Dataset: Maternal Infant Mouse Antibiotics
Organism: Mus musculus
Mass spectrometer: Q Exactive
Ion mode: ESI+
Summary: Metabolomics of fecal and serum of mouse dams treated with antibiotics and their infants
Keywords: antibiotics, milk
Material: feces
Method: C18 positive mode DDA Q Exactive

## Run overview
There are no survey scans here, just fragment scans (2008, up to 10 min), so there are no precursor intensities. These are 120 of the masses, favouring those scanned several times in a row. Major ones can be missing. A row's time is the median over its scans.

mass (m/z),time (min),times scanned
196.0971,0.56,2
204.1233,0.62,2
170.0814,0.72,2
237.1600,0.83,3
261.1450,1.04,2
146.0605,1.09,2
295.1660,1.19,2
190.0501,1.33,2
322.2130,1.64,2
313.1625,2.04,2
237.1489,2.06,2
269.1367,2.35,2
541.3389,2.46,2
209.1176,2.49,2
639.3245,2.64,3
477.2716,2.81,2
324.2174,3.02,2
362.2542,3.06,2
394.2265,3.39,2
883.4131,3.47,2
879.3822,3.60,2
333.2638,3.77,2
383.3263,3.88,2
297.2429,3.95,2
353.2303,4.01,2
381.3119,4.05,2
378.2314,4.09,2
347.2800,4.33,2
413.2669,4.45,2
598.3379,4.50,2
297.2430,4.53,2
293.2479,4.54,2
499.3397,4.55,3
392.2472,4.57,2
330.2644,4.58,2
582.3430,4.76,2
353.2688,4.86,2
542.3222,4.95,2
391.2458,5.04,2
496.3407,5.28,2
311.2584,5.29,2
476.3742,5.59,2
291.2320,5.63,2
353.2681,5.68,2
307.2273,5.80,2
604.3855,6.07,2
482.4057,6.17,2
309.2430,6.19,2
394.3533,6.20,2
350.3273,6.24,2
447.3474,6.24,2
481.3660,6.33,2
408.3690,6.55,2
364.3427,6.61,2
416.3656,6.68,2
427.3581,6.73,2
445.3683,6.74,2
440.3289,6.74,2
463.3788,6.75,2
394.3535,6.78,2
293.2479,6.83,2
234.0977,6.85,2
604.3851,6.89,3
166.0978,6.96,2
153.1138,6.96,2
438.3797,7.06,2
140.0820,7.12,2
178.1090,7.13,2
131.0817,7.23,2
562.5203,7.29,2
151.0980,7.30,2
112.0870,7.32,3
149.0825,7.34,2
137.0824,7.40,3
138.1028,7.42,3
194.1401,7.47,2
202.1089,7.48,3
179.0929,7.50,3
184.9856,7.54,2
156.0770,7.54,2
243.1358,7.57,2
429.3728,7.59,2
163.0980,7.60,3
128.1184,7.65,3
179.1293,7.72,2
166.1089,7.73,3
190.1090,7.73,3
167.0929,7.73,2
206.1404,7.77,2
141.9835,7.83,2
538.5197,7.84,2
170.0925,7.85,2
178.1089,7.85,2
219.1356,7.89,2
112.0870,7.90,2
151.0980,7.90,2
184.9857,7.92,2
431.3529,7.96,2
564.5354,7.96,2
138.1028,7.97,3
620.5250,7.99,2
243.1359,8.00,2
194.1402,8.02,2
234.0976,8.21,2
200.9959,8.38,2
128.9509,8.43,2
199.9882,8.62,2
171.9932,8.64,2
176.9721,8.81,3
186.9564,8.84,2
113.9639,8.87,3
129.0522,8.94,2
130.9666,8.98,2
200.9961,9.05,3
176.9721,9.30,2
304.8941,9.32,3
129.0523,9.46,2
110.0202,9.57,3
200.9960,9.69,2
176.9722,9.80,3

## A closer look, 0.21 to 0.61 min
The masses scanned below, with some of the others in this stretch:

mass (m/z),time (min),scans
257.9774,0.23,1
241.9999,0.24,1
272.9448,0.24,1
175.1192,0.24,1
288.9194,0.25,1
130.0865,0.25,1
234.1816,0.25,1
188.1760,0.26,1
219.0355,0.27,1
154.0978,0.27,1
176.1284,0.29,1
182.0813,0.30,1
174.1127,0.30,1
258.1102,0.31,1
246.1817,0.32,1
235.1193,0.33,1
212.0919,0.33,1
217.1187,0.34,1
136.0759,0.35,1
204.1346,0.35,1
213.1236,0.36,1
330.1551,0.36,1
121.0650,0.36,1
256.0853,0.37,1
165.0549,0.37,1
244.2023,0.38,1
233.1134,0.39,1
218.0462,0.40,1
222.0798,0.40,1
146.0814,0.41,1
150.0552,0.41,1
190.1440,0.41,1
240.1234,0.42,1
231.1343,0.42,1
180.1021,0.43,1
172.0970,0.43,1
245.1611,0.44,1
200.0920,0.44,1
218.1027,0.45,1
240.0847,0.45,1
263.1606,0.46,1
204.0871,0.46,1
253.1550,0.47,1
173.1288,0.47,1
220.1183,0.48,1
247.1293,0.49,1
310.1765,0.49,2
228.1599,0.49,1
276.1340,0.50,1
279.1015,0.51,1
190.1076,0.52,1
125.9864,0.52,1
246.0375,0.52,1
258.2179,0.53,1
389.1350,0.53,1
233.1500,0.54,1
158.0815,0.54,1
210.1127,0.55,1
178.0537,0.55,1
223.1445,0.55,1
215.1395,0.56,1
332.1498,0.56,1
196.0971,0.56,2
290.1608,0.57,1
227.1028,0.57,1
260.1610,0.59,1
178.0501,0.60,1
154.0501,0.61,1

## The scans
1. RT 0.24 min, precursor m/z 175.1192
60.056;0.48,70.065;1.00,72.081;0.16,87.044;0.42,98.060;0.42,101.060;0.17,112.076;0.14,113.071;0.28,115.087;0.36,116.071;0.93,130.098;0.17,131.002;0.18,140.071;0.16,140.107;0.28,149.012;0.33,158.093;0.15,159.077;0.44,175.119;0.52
The ion is C6H15N4O2+. Estimated probability 1.00. Likely class: Carboxylic acids and derivatives.
Peak formulas, by exact mass: 175.119: C6H15N4O2+ (precursor) | 158.093: C6H12N3O2+ (NH3 lost) | 130.098: C5H12N3O+ (CH3NO lost) | 116.071: C5H10NO2+ (CH5N3 lost) | 115.087: C5H11N2O+ (CH4N2O lost) | 113.071: C5H9N2O+ (CH6N2O lost) | 98.060: C5H8NO+ (CH7N3O lost) | 87.044: C4H7O2+ (C2H8N4 lost) | 72.081: C4H10N+ | 70.065: C4H8N+

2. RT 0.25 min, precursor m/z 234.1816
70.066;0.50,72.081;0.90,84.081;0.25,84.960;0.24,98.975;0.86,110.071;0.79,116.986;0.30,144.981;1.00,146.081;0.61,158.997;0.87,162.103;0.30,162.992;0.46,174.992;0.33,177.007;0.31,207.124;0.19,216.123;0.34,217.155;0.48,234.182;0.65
Ion formula probably C10H24N3O3+. Another ion of the same compound would help confirm this. Some main peaks are unassigned, so the spectrum may be mixed.

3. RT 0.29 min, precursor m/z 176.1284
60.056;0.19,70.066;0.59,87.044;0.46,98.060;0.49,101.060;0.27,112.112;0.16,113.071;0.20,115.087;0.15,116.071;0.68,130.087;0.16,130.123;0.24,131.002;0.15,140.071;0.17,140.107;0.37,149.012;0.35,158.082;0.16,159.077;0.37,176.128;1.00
C8H18NO3+; most likely C8H17NO3 as [M+H]+. No structure assigned. Estimated probability 0.98.
Peak formulas, by exact mass: 176.128: C8H18NO3+ (precursor) | 140.107: C8H14NO+ (2 H2O lost) | 130.123: C7H16NO+ (CH2O2 lost) | 130.087: C6H12NO2+ (C2H6O lost) | 116.071: C5H10NO2+ (C3H8O lost) | 112.112: C7H14N+ (CH2O2 + H2O lost) | 101.060: C5H9O2+ (C3H9NO lost) | 98.060: C5H8NO+ | 87.044: C4H7O2+ (C4H11NO lost) | 70.066: C4H8N+

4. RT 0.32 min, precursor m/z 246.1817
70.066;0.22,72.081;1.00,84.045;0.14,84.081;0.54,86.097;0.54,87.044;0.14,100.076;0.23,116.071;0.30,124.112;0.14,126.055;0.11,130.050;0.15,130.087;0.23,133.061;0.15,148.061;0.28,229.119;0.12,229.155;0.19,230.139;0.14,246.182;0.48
C11H24N3O3+; most likely C11H23N3O3 as [M+H]+. No structure assigned. Estimated probability 0.90. Likely class: Carboxylic acids and derivatives.
Peak formulas, by exact mass: 246.182: C11H24N3O3+ (precursor) | 229.155: C11H21N2O3+ (NH3 lost) | 133.061: C4H9N2O3+ | 130.087: C6H12NO2+ | 130.050: C5H8NO3+ | 126.055: C6H8NO2+ | 124.112: C8H14N+ | 116.071: C5H10NO2+ | 100.076: C5H10NO+ | 87.044: C4H7O2+ | 86.097: C5H12N+ | 84.081: C5H10N+ | 84.045: C4H6NO+ | 72.081: C4H10N+ | 70.066: C4H8N+
Chance of each structure for C11H23N3O3 [M+H]+: Lysylvaline, CC(C)C(NC(=O)C(N)CCCCN)C(=O)O: 6% | Valyllysine, CC(C)C(N)C(=O)NC(CCCCN)C(=O)O: 5% | other: 89%

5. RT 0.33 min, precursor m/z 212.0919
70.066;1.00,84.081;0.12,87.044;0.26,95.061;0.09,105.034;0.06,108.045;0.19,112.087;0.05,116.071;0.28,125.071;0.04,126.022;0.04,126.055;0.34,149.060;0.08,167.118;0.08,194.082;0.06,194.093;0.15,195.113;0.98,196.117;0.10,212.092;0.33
The ion is C10H14NO4+. Estimated probability 0.99.
Peak formulas, by exact mass: 212.092: C10H14NO4+ (precursor) | 194.082: C10H12NO3+ (H2O lost) | 149.060: C9H9O2+ (CH5NO2 lost) | 126.055: C6H8NO2+ (C4H6O2 lost) | 116.071: C5H10NO2+ (C5H4O2 lost) | 108.045: C6H6NO+ | 105.034: C7H5O+ | 87.044: C4H7O2+ | 84.081: C5H10N+ | 70.066: C4H8N+

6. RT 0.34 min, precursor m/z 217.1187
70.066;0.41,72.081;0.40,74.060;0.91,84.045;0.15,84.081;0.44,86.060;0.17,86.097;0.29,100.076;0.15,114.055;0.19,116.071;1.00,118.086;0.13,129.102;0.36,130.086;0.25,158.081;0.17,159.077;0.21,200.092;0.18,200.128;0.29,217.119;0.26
C9H17N2O4+; most likely C9H16N2O4 as [M+H]+. No structure assigned. Estimated probability 0.96. Likely class: Carboxylic acids and derivatives.
Peak formulas, by exact mass: 217.119: C9H17N2O4+ (precursor) | 200.092: C9H14NO4+ (NH3 lost) | 159.077: C6H11N2O3+ (C3H6O lost) | 158.081: C7H12NO3+ (C2H5NO lost) | 130.086: C6H12NO2+ (C3H5NO2 lost) | 129.102: C6H13N2O+ (C3H4O3 lost) | 118.086: C5H12NO2+ (C4H5NO2 lost) | 116.071: C5H10NO2+ | 114.055: C5H8NO2+ | 100.076: C5H10NO+ | 86.097: C5H12N+ | 86.060: C4H8NO+ | 84.081: C5H10N+ | 84.045: C4H6NO+ | 74.060: C3H8NO+ | 72.081: C4H10N+ | 70.066: C4H8N+
Chance of each structure for C9H16N2O4 [M+H]+: H-thr-pro-oh, CC(O)C(N)C(=O)N1CCCC1C(=O)O: 45% | other: 55%

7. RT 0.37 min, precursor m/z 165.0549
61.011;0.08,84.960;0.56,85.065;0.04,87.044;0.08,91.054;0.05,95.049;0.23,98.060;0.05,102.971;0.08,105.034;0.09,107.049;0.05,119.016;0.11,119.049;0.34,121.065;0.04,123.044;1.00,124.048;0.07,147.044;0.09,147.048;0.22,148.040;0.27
The ion is C9H9O3+. Estimated probability 1.00.
Peak formulas, by exact mass: 147.044: C9H7O2+ (H2O lost) | 123.044: C7H7O2+ (C2H2O lost) | 119.049: C8H7O+ (CH2O2 lost) | 107.049: C7H7O+ (C2H2O2 lost) | 105.034: C7H5O+ (C2H4O2 lost) | 95.049: C6H7O+ (C3H2O2 lost) | 91.054: C7H7+ (C2H2O3 lost)

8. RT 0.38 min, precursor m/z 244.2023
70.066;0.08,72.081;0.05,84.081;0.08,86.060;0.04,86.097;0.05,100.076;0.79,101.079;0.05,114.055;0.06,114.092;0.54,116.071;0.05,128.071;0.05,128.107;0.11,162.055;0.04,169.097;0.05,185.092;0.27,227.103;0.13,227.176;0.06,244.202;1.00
The ion is C12H26N3O2+. Estimated probability 1.00. Likely class: Carboxylic acids and derivatives.
Peak formulas, by exact mass: 244.202: C12H26N3O2+ (precursor) | 227.176: C12H23N2O2+ (NH3 lost) | 128.107: C7H14NO+ | 128.071: C6H10NO2+ | 116.071: C5H10NO2+ | 114.092: C6H12NO+ | 114.055: C5H8NO2+ | 100.076: C5H10NO+ | 86.097: C5H12N+ | 86.060: C4H8NO+ | 84.081: C5H10N+ | 72.081: C4H10N+ | 70.066: C4H8N+

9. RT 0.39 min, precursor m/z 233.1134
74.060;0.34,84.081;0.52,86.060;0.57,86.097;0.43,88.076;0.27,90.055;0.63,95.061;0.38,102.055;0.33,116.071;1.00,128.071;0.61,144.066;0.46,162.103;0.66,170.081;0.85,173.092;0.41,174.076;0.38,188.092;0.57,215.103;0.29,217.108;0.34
C9H17N2O5+; most likely C9H16N2O5 as [M+H]+. No structure assigned. Estimated probability 0.96. Likely class: Carboxylic acids and derivatives.
Peak formulas, by exact mass: 215.103: C9H15N2O4+ (H2O lost) | 188.092: C8H14NO4+ (CH3NO lost) | 174.076: C7H12NO4+ (C2H5NO lost) | 173.092: C7H13N2O3+ (C2H4O2 lost) | 170.081: C8H12NO3+ (CH5NO2 lost) | 144.066: C6H10NO3+ (C3H7NO2 lost) | 128.071: C6H10NO2+ | 116.071: C5H10NO2+ | 102.055: C4H8NO2+ | 95.061: C5H7N2+ | 90.055: C3H8NO2+ | 88.076: C4H10NO+ | 86.097: C5H12N+ | 86.060: C4H8NO+ | 84.081: C5H10N+ | 74.060: C3H8NO+

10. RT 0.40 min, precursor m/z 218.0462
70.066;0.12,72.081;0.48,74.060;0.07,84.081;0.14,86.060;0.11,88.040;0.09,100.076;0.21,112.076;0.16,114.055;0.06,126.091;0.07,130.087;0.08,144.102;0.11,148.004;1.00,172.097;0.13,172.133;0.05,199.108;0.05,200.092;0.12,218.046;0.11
C6H13NNaO4S+; most likely C6H13NO4S as [M+Na]+. No structure assigned. Another ion of the same compound would help confirm this. Estimated probability 0.92.
Peak formulas, by exact mass: 218.046: C6H13NNaO4S+ (precursor) | 148.004: C2H7NNaO3S+ (C4H6O lost) | 130.087: C6H12NO2+ (HNaO2S lost) | 114.055: C5H8NO2+ | 112.076: C6H10NO+ | 100.076: C5H10NO+ | 88.040: C3H6NO2+ | 86.060: C4H8NO+ | 84.081: C5H10N+ | 74.060: C3H8NO+ | 72.081: C4H10N+ | 70.066: C4H8N+

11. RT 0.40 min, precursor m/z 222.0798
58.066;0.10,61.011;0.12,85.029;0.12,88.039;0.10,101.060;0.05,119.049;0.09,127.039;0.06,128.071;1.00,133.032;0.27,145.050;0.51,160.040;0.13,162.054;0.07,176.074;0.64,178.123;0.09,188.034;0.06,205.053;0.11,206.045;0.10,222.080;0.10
C8H16NO4S+; most likely C8H15NO4S as [M+H]+. No structure assigned. Estimated probability 0.95. Likely class: Carboxylic acids and derivatives.
Peak formulas, by exact mass: 222.080: C8H16NO4S+ (precursor) | 205.053: C8H13O4S+ (NH3 lost) | 176.074: C7H14NO2S+ (CH2O2 lost) | 145.050: C6H9O4+ (C2H7NS lost) | 133.032: C5H9O2S+ (C3H7NO2 lost) | 128.071: C6H10NO2+ (C2H6O2S lost) | 127.039: C6H7O3+ | 119.049: C8H7O+ | 101.060: C5H9O2+ | 88.039: C3H6NO2+ | 85.029: C4H5O2+ | 61.011: C2H5S+ | 58.066: C3H8N+

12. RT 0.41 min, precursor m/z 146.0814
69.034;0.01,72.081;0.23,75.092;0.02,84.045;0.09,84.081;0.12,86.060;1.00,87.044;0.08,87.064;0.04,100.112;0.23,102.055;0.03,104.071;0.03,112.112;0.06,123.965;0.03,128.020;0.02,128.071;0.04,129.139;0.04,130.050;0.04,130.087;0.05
[M+H]+ of C6H11NO3. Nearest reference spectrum 4-acetamidobutanoate, CC(=O)NCCCC(=O)O; the fit is partial, so an isomer is as likely. Class: Organic acids and derivatives > Carboxylic acids and derivatives.
Peak formulas, by exact mass: 104.071: C4H10NO2+ (C2H2O lost) | 87.044: C4H7O2+ (C2H5NO lost) | 86.060: C4H8NO+ (C2H4O2 lost) | 84.081: C5H10N+ (CH2O3 lost)

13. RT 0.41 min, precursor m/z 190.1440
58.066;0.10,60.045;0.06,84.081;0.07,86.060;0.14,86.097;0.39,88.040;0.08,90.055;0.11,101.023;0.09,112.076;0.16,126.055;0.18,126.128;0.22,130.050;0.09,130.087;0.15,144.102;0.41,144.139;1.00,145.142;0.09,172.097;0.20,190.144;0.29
C9H20NO3+; most likely C9H19NO3 as [M+H]+. No structure assigned. Estimated probability 0.99. Likely class: Carboxylic acids and derivatives.
Peak formulas, by exact mass: 190.144: C9H20NO3+ (precursor) | 144.139: C8H18NO+ (CH2O2 lost) | 144.102: C7H14NO2+ (C2H6O lost) | 130.087: C6H12NO2+ (C3H8O lost) | 126.128: C8H16N+ (CH2O2 + H2O lost) | 112.076: C6H10NO+ | 101.023: C4H5O3+ | 90.055: C3H8NO2+ | 88.040: C3H6NO2+ | 86.097: C5H12N+ | 86.060: C4H8NO+ | 84.081: C5H10N+ | 60.045: C2H6NO+ | 58.066: C3H8N+
Chance of each structure for C9H19NO3 [M+H]+: CCC(C)C(NC(C)CO)C(=O)O: 10% | other: 90%

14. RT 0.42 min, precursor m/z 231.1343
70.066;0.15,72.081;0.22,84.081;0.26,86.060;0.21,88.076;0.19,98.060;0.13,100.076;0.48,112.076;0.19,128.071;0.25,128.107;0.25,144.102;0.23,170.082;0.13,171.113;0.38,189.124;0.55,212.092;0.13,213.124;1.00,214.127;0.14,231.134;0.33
The ion is C10H19N2O4+. Estimated probability 0.95.
Peak formulas, by exact mass: 231.134: C10H19N2O4+ (precursor) | 213.124: C10H17N2O3+ (H2O lost) | 189.124: C8H17N2O3+ (C2H2O lost) | 171.113: C8H15N2O2+ (C2H4O2 lost) | 170.082: C8H12NO3+ (C2H7NO lost) | 144.102: C7H14NO2+ (C3H5NO2 lost) | 128.107: C7H14NO+ | 128.071: C6H10NO2+ | 112.076: C6H10NO+ | 100.076: C5H10NO+ | 98.060: C5H8NO+ | 88.076: C4H10NO+ | 86.060: C4H8NO+ | 84.081: C5H10N+ | 72.081: C4H10N+ | 70.066: C4H8N+

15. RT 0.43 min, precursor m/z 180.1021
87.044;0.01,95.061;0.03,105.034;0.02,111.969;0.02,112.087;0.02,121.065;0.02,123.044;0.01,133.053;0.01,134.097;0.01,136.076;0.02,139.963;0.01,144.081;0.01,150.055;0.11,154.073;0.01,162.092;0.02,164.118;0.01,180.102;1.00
The ion is C10H14NO2+. Estimated probability 1.00.
Peak formulas, by exact mass: 180.102: C10H14NO2+ (precursor) | 162.092: C10H12NO+ (H2O lost) | 150.055: C8H8NO2+ (C2H6 lost) | 144.081: C10H10N+ (2 H2O lost) | 136.076: C8H10NO+ (C2H4O lost) | 134.097: C9H12N+ (CH2O2 lost) | 123.044: C7H7O2+ (C3H7N lost) | 121.065: C8H9O+ (C2H5NO lost) | 105.034: C7H5O+ (C3H9NO lost) | 87.044: C4H7O2+ (C6H7N lost)

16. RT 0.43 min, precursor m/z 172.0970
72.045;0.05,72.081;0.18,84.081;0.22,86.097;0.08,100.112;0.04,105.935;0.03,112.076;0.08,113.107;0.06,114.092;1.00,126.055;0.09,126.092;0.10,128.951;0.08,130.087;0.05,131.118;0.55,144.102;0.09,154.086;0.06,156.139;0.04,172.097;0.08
The ion is C8H14NO3+. Estimated probability 1.00.
Peak formulas, by exact mass: 172.097: C8H14NO3+ (precursor) | 154.086: C8H12NO2+ (H2O lost) | 144.102: C7H14NO2+ (CO lost) | 130.087: C6H12NO2+ (C2H2O lost) | 126.092: C7H12NO+ (CH2O2 lost) | 126.055: C6H8NO2+ (C2H6O lost) | 114.092: C6H12NO+ (C2H2O2 lost) | 112.076: C6H10NO+ (C2H4O2 lost) | 86.097: C5H12N+ (C3H2O3 lost) | 84.081: C5H10N+ (C3H4O3 lost) | 72.081: C4H10N+ | 72.045: C3H6NO+

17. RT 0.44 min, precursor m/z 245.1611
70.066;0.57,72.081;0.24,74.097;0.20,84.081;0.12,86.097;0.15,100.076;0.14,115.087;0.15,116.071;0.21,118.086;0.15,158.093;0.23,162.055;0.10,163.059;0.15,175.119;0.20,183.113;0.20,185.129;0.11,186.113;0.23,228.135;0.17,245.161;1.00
C10H21N4O3+; most likely C10H20N4O3 as [M+H]+. No structure assigned. Estimated probability 0.85. Likely class: Carboxylic acids and derivatives.
Peak formulas, by exact mass: 245.161: C10H21N4O3+ (precursor) | 228.135: C10H18N3O3+ (NH3 lost) | 186.113: C9H16NO3+ (CH5N3 lost) | 185.129: C9H17N2O2+ (CH4N2O lost) | 183.113: C9H15N2O2+ (CH6N2O lost) | 175.119: C6H15N4O2+ (C4H6O lost) | 158.093: C6H12N3O2+ (C4H9NO lost) | 118.086: C5H12NO2+ | 116.071: C5H10NO2+ | 115.087: C5H11N2O+ | 100.076: C5H10NO+ | 86.097: C5H12N+ | 84.081: C5H10N+ | 74.097: C4H12N+ | 72.081: C4H10N+ | 70.066: C4H8N+
Chance of each structure for C10H20N4O3 [M+H]+: C4:0 N-Acyl Arginine, CCCC(=O)NC(CCCNC(=N)N)C(=O)O (in silico): 7% | CC(C)C(=O)NC(CCCNC(=N)N)C(=O)O (in silico): 4% | other: 89%

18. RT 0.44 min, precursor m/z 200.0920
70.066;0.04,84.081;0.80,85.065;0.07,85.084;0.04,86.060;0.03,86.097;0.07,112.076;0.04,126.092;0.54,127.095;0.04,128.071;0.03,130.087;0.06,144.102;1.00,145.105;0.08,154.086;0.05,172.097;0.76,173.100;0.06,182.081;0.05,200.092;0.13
The ion is C9H14NO4+. Estimated probability 0.99.
Peak formulas, by exact mass: 200.092: C9H14NO4+ (precursor) | 182.081: C9H12NO3+ (H2O lost) | 172.097: C8H14NO3+ (CO lost) | 154.086: C8H12NO2+ (CH2O2 lost) | 144.102: C7H14NO2+ (C2O2 lost) | 130.087: C6H12NO2+ (C3H2O2 lost) | 126.092: C7H12NO+ (C2H2O3 lost) | 112.076: C6H10NO+ (C3H4O3 lost) | 86.097: C5H12N+ | 85.065: C5H9O+ | 84.081: C5H10N+

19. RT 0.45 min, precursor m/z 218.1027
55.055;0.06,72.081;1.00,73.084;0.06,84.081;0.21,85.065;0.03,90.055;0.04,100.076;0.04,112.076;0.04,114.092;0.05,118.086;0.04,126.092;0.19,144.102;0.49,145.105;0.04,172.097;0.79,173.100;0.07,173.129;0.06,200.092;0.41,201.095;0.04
C9H16NO5+; most likely C9H15NO5 as [M+H]+. No structure assigned. Estimated probability 0.99. Likely class: Carboxylic acids and derivatives.
Peak formulas, by exact mass: 200.092: C9H14NO4+ (H2O lost) | 172.097: C8H14NO3+ (CH2O2 lost) | 144.102: C7H14NO2+ (C2H2O3 lost) | 126.092: C7H12NO+ (C2H4O4 lost) | 118.086: C5H12NO2+ | 114.092: C6H12NO+ | 112.076: C6H10NO+ | 100.076: C5H10NO+ | 84.081: C5H10N+ | 72.081: C4H10N+ | 55.055: C4H7+
Chance of each structure for C9H15NO5 [M+H]+: 2-(3-carboxypropanoylamino)-3-methylbutanoic acid, CC(C)C(NC(=O)CCC(=O)O)C(=O)O: 19% | 2-(2-carboxypropanoylamino)-3-methylbutanoic acid, CC(C(=O)O)C(=O)NC(C(=O)O)C(C)C: 7% | other: 74%

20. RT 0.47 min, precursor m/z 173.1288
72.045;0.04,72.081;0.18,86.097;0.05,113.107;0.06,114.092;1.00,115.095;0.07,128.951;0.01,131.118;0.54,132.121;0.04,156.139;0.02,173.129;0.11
[M+H]+ of N-(4-acetamidobutyl)acetamide (C8H16N2O2); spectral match. C(CCCNC(C)=O)NC(C)=O No standard was run, so an isomer is possible. Class: Organic acids and derivatives / Carboxylic acids and derivatives.
Peak formulas, by exact mass: 173.129: C8H17N2O2+ (precursor) | 131.118: C6H15N2O+ (C2H2O lost) | 114.092: C6H12NO+ (C2H5NO lost) | 113.107: C6H13N2+ (C2H4O2 lost) | 86.097: C5H12N+ (C3H5NO2 lost) | 72.081: C4H10N+ | 72.045: C3H6NO+

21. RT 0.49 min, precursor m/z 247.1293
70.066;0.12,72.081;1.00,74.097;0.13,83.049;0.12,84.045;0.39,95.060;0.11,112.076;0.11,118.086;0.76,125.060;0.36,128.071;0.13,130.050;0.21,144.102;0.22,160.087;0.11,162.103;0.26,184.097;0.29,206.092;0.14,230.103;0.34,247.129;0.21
C10H19N2O5+; most likely C10H18N2O5 as [M+H]+. No structure assigned. Estimated probability 0.96. Likely class: Carboxylic acids and derivatives.
Peak formulas, by exact mass: 247.129: C10H19N2O5+ (precursor) | 230.103: C10H16NO5+ (NH3 lost) | 184.097: C9H14NO3+ (CH5NO2 lost) | 144.102: C7H14NO2+ | 130.050: C5H8NO3+ | 128.071: C6H10NO2+ | 125.060: C7H9O2+ | 118.086: C5H12NO2+ | 112.076: C6H10NO+ | 95.060: C5H7N2+ | 84.045: C4H6NO+ | 83.049: C5H7O+ | 74.097: C4H12N+ | 72.081: C4H10N+ | 70.066: C4H8N+
Chance of each structure for C10H18N2O5 [M+H]+: gamma-glutamylvaline, CC(C)C(NC(=O)CCC(N)C(=O)O)C(=O)O: 24% | 2-amino-5-[[(1S)-1-carboxybutyl]amino]-5-oxopentanoic acid, CCCC(NC(=O)CCC(N)C(=O)O)C(=O)O: 13% | other: 63%

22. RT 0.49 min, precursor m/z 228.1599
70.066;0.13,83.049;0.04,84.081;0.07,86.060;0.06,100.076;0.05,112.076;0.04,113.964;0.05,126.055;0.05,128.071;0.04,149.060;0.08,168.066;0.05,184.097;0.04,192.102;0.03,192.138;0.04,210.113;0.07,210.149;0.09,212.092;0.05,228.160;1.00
Ion formula probably C12H22NO3+. Estimated probability 0.53.
Peak formulas, by exact mass: 228.160: C12H22NO3+ (precursor) | 210.149: C12H20NO2+ (H2O lost) | 192.138: C12H18NO+ (2 H2O lost) | 184.097: C9H14NO3+ (C3H8 lost) | 128.071: C6H10NO2+ | 126.055: C6H8NO2+ | 112.076: C6H10NO+ | 100.076: C5H10NO+ | 86.060: C4H8NO+ | 84.081: C5H10N+ | 83.049: C5H7O+ | 70.066: C4H8N+

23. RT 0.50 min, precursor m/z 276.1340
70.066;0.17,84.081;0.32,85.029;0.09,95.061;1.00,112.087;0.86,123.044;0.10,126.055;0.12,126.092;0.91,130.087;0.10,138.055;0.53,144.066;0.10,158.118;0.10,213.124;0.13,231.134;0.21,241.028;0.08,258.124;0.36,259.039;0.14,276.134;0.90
C14H18N3O3+; most likely C14H17N3O3 as [M+H]+. No structure assigned. Estimated probability 0.95.
Peak formulas, by exact mass: 276.134: C14H18N3O3+ (precursor) | 258.124: C14H16N3O2+ (H2O lost) | 144.066: C6H10NO3+ | 138.055: C7H8NO2+ | 130.087: C6H12NO2+ | 126.092: C7H12NO+ | 126.055: C6H8NO2+ | 123.044: C7H7O2+ | 112.087: C5H10N3+ | 95.061: C5H7N2+ | 85.029: C4H5O2+ | 84.081: C5H10N+ | 70.066: C4H8N+
Chance of each structure for C14H17N3O3 [M+H]+: O=C(CCc1ccc(O)c(O)c1)NCCc1cnc[nH]1 (in silico): 15% | other: 85%

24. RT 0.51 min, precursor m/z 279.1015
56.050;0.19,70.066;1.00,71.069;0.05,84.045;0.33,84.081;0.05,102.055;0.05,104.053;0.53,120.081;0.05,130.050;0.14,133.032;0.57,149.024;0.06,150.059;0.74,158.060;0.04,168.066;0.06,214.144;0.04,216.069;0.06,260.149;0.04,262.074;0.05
gamma-Glutamylmethionine, CSCCC(NC(=O)CCC(N)C(=O)O)C(=O)O; C10H18N2O5S, [M+H]+. No standard was run. Estimated probability 0.95. Likely class: Carboxylic acids and derivatives.
Peak formulas, by exact mass: 262.074: C10H16NO5S+ (NH3 lost) | 216.069: C9H14NO3S+ (CH5NO2 lost) | 168.066: C8H10NO3+ | 150.059: C5H12NO2S+ | 149.024: C8H5O3+ | 133.032: C5H9O2S+ | 130.050: C5H8NO3+ | 120.081: C8H10N+ | 104.053: C4H10NS+ | 102.055: C4H8NO2+ | 84.081: C5H10N+ | 84.045: C4H6NO+ | 70.066: C4H8N+ | 56.050: C3H6N+
Chance of each structure for C10H18N2O5S [M+H]+: gamma-Glutamylmethionine, CSCCC(NC(=O)CCC(N)C(=O)O)C(=O)O: 95% | other: 5%

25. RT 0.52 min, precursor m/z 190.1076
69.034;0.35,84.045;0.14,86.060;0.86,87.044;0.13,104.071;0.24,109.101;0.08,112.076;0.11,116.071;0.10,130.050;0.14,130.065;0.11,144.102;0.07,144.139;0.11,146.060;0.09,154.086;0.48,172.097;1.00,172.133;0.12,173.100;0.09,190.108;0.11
The ion is C8H16NO4+. Estimated probability 1.00.
Peak formulas, by exact mass: 190.108: C8H16NO4+ (precursor) | 172.097: C8H14NO3+ (H2O lost) | 154.086: C8H12NO2+ (2 H2O lost) | 144.102: C7H14NO2+ (CH2O2 lost) | 130.050: C5H8NO3+ (C3H8O lost) | 116.071: C5H10NO2+ (C3H6O2 lost) | 112.076: C6H10NO+ (C2H6O3 lost) | 104.071: C4H10NO2+ (C4H6O2 lost) | 87.044: C4H7O2+ | 86.060: C4H8NO+ | 84.045: C4H6NO+ | 69.034: C4H5O+

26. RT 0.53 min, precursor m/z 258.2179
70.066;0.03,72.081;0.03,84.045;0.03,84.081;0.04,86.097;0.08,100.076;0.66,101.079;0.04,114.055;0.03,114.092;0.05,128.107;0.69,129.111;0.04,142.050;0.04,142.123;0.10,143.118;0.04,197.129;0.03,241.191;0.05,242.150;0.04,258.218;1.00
C13H28N3O2+; most likely C13H27N3O2 as [M+H]+. No structure assigned. Estimated probability 0.88.
Peak formulas, by exact mass: 258.218: C13H28N3O2+ (precursor) | 241.191: C13H25N2O2+ (NH3 lost) | 143.118: C7H15N2O+ | 142.123: C8H16NO+ | 128.107: C7H14NO+ | 114.092: C6H12NO+ | 114.055: C5H8NO2+ | 100.076: C5H10NO+ | 86.097: C5H12N+ | 84.081: C5H10N+ | 84.045: C4H6NO+ | 72.081: C4H10N+ | 70.066: C4H8N+
Chance of each structure for C13H27N3O2 [M+H]+: CCCC(=O)NCCCCNCCCNC(C)=O (in silico): 12% | CCCC(=O)NCCCNCCCCNC(C)=O (in silico): 5% | other: 83%

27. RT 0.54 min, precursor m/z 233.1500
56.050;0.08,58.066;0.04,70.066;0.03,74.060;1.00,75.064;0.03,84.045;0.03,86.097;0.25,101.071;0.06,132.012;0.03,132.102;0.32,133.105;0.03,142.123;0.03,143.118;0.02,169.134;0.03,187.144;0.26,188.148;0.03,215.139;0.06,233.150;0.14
The ion is C10H21N2O4+. Estimated probability 1.00. Likely class: Carboxylic acids and derivatives.
Peak formulas, by exact mass: 233.150: C10H21N2O4+ (precursor) | 215.139: C10H19N2O3+ (H2O lost) | 187.144: C9H19N2O2+ (CH2O2 lost) | 132.102: C6H14NO2+ | 101.071: C4H9N2O+ | 86.097: C5H12N+ | 74.060: C3H8NO+ | 56.050: C3H6N+

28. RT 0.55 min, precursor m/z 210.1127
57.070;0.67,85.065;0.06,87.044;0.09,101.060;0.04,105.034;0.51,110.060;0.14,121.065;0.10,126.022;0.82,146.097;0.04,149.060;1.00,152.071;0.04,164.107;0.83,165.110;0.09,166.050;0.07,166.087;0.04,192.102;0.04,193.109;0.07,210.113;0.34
The ion is C11H16NO3+. Estimated probability 0.99.
Peak formulas, by exact mass: 210.113: C11H16NO3+ (precursor) | 166.050: C8H8NO3+ (C3H8 lost) | 164.107: C10H14NO+ (CH2O2 lost) | 149.060: C9H9O2+ (C2H7NO lost) | 146.097: C10H12N+ (CH2O2 + H2O lost) | 121.065: C8H9O+ (C3H7NO2 lost) | 110.060: C6H8NO+ | 105.034: C7H5O+ | 87.044: C4H7O2+ | 85.065: C5H9O+ | 57.070: C4H9+

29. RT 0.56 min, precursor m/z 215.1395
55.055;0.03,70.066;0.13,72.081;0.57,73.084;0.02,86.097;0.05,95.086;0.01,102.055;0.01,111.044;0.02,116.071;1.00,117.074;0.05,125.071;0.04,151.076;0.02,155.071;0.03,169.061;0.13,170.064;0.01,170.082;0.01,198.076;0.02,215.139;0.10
Putatively Valylproline (C10H18N2O3, [M+H]+): CC(C)C(N)C(=O)N1CCCC1C(=O)O. Belongs to Carboxylic acids and derivatives.
Peak formulas, by exact mass: 215.139: C10H19N2O3+ (precursor) | 170.082: C8H12NO3+ (C2H7N lost) | 125.071: C6H9N2O+ (C4H10O2 lost) | 116.071: C5H10NO2+ (C5H9NO lost) | 86.097: C5H12N+ | 72.081: C4H10N+ valine immonium | 70.066: C4H8N+ pyrrolinium (proline/pyrrolidine immonium) | 55.055: C4H7+

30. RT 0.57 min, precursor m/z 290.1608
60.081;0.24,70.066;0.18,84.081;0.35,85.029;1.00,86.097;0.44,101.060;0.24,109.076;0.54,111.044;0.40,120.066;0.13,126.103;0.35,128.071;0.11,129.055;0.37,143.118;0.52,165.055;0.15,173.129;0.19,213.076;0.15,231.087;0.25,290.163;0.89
Fragments are those of a acylcarnitine. Mass fits CAR 6:1;O2, C13H23NO6, as [M+H]+. The places of the oxygens and of any double bond are not determined.
Peak formulas, by exact mass: 290.163: C13H24NO6+ (precursor) | 231.087: C10H15O6+ (C3H9N lost) | 213.076: C10H13O5+ | 129.055: C6H9O3+ | 128.071: C6H10NO2+ | 120.066: C4H10NO3+ | 111.044: C6H7O2+ | 101.060: C5H9O2+ | 86.097: C5H12N+ | 85.029: C4H5O2+ | 84.081: C5H10N+ | 70.066: C4H8N+ | 60.081: C3H10N+

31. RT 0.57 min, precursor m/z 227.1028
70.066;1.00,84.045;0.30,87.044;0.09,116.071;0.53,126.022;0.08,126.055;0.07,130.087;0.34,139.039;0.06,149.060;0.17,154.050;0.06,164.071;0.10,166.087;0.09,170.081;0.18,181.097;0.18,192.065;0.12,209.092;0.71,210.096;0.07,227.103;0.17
Formula C10H14N2O4, ion [M+H]+. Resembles PyroGlu-Pro (O=C1CCC(C(=O)N2CCCC2C(=O)O)N1) but not peak for peak; possibly an isomer. (Organic acids and derivatives > Carboxylic acids and derivatives).
Peak formulas, by exact mass: 227.103: C10H15N2O4+ (precursor) | 209.092: C10H13N2O3+ (H2O lost) | 181.097: C9H13N2O2+ (CH2O2 lost) | 116.071: C5H10NO2+ | 84.045: C4H6NO+ | 70.066: C4H8N+

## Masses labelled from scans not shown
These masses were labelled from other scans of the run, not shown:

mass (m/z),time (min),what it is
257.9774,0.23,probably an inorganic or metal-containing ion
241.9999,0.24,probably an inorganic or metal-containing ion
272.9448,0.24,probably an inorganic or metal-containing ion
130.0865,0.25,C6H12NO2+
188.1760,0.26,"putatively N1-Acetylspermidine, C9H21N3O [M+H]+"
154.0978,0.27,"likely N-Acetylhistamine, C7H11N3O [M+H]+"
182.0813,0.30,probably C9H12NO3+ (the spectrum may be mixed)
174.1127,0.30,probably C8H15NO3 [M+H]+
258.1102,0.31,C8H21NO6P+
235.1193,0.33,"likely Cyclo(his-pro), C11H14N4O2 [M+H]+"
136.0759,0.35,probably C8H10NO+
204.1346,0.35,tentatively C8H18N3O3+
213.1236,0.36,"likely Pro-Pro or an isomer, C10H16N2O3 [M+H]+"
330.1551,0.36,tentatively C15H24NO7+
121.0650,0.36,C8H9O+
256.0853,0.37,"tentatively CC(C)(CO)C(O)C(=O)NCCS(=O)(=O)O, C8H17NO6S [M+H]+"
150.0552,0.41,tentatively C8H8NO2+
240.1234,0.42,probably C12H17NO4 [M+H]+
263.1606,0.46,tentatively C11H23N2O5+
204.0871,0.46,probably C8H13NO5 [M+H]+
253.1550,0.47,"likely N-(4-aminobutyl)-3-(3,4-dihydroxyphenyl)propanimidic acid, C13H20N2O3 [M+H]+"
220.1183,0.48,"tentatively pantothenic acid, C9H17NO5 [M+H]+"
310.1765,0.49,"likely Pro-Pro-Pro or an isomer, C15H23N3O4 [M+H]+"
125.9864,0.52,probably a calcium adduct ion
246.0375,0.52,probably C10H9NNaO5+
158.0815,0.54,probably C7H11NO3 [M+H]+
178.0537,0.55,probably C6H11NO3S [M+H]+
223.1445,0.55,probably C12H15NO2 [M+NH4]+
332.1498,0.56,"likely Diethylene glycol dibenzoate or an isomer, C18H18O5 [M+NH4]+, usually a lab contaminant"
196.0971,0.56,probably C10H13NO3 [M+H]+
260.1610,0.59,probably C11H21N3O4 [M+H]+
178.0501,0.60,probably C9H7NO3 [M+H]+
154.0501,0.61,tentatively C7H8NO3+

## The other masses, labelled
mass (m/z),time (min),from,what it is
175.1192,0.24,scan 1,C6H15N4O2+
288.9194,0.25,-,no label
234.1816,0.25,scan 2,tentatively C10H24N3O3+ (the spectrum may be mixed)
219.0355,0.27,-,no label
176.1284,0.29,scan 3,probably C8H17NO3 [M+H]+
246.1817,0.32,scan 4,probably C11H23N3O3 [M+H]+
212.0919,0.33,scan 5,C10H14NO4+
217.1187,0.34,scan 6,probably C9H16N2O4 [M+H]+
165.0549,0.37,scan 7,C9H9O3+
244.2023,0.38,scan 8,C12H26N3O2+
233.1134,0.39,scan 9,probably C9H16N2O5 [M+H]+
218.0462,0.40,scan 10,probably C6H13NO4S [M+Na]+
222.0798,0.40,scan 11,probably C8H15NO4S [M+H]+
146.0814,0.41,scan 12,"tentatively 4-acetamidobutanoate or an isomer, C6H11NO3 [M+H]+"
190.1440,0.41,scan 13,probably C9H19NO3 [M+H]+
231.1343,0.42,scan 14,C10H19N2O4+
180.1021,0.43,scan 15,C10H14NO2+
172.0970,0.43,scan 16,C8H14NO3+
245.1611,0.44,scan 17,probably C10H20N4O3 [M+H]+
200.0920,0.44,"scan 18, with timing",probably [M+H-H2O]+ of the molecule that gives 218.1027 (C9H15NO5)
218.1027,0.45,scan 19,probably C9H15NO5 [M+H]+
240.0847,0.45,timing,probably [M+Na]+ of the molecule that gives 218.1027 (C9H15NO5)
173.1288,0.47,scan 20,"putatively N-(4-acetamidobutyl)acetamide, C8H16N2O2 [M+H]+"
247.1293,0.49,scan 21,probably C10H18N2O5 [M+H]+
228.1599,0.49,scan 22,tentatively C12H22NO3+
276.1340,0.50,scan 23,probably C14H17N3O3 [M+H]+
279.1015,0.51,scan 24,"gamma-Glutamylmethionine, C10H18N2O5S [M+H]+"
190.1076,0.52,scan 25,C8H16NO4+
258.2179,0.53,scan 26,probably C13H27N3O2 [M+H]+
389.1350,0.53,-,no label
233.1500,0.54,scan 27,C10H21N2O4+
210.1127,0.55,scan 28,C11H16NO3+
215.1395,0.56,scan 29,"putatively Valylproline, C10H18N2O3 [M+H]+"
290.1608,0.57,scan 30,"CAR 6:1;O2, C13H23NO6 [M+H]+"
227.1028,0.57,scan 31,"tentatively PyroGlu-Pro or an isomer, C10H14N2O4 [M+H]+"

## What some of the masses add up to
- At 0.45 min, 3 masses probably come from one molecule, C9H15NO5: 218.1027 [M+H]+, 240.0847 [M+Na]+ and 200.0920 [M+H-H2O]+.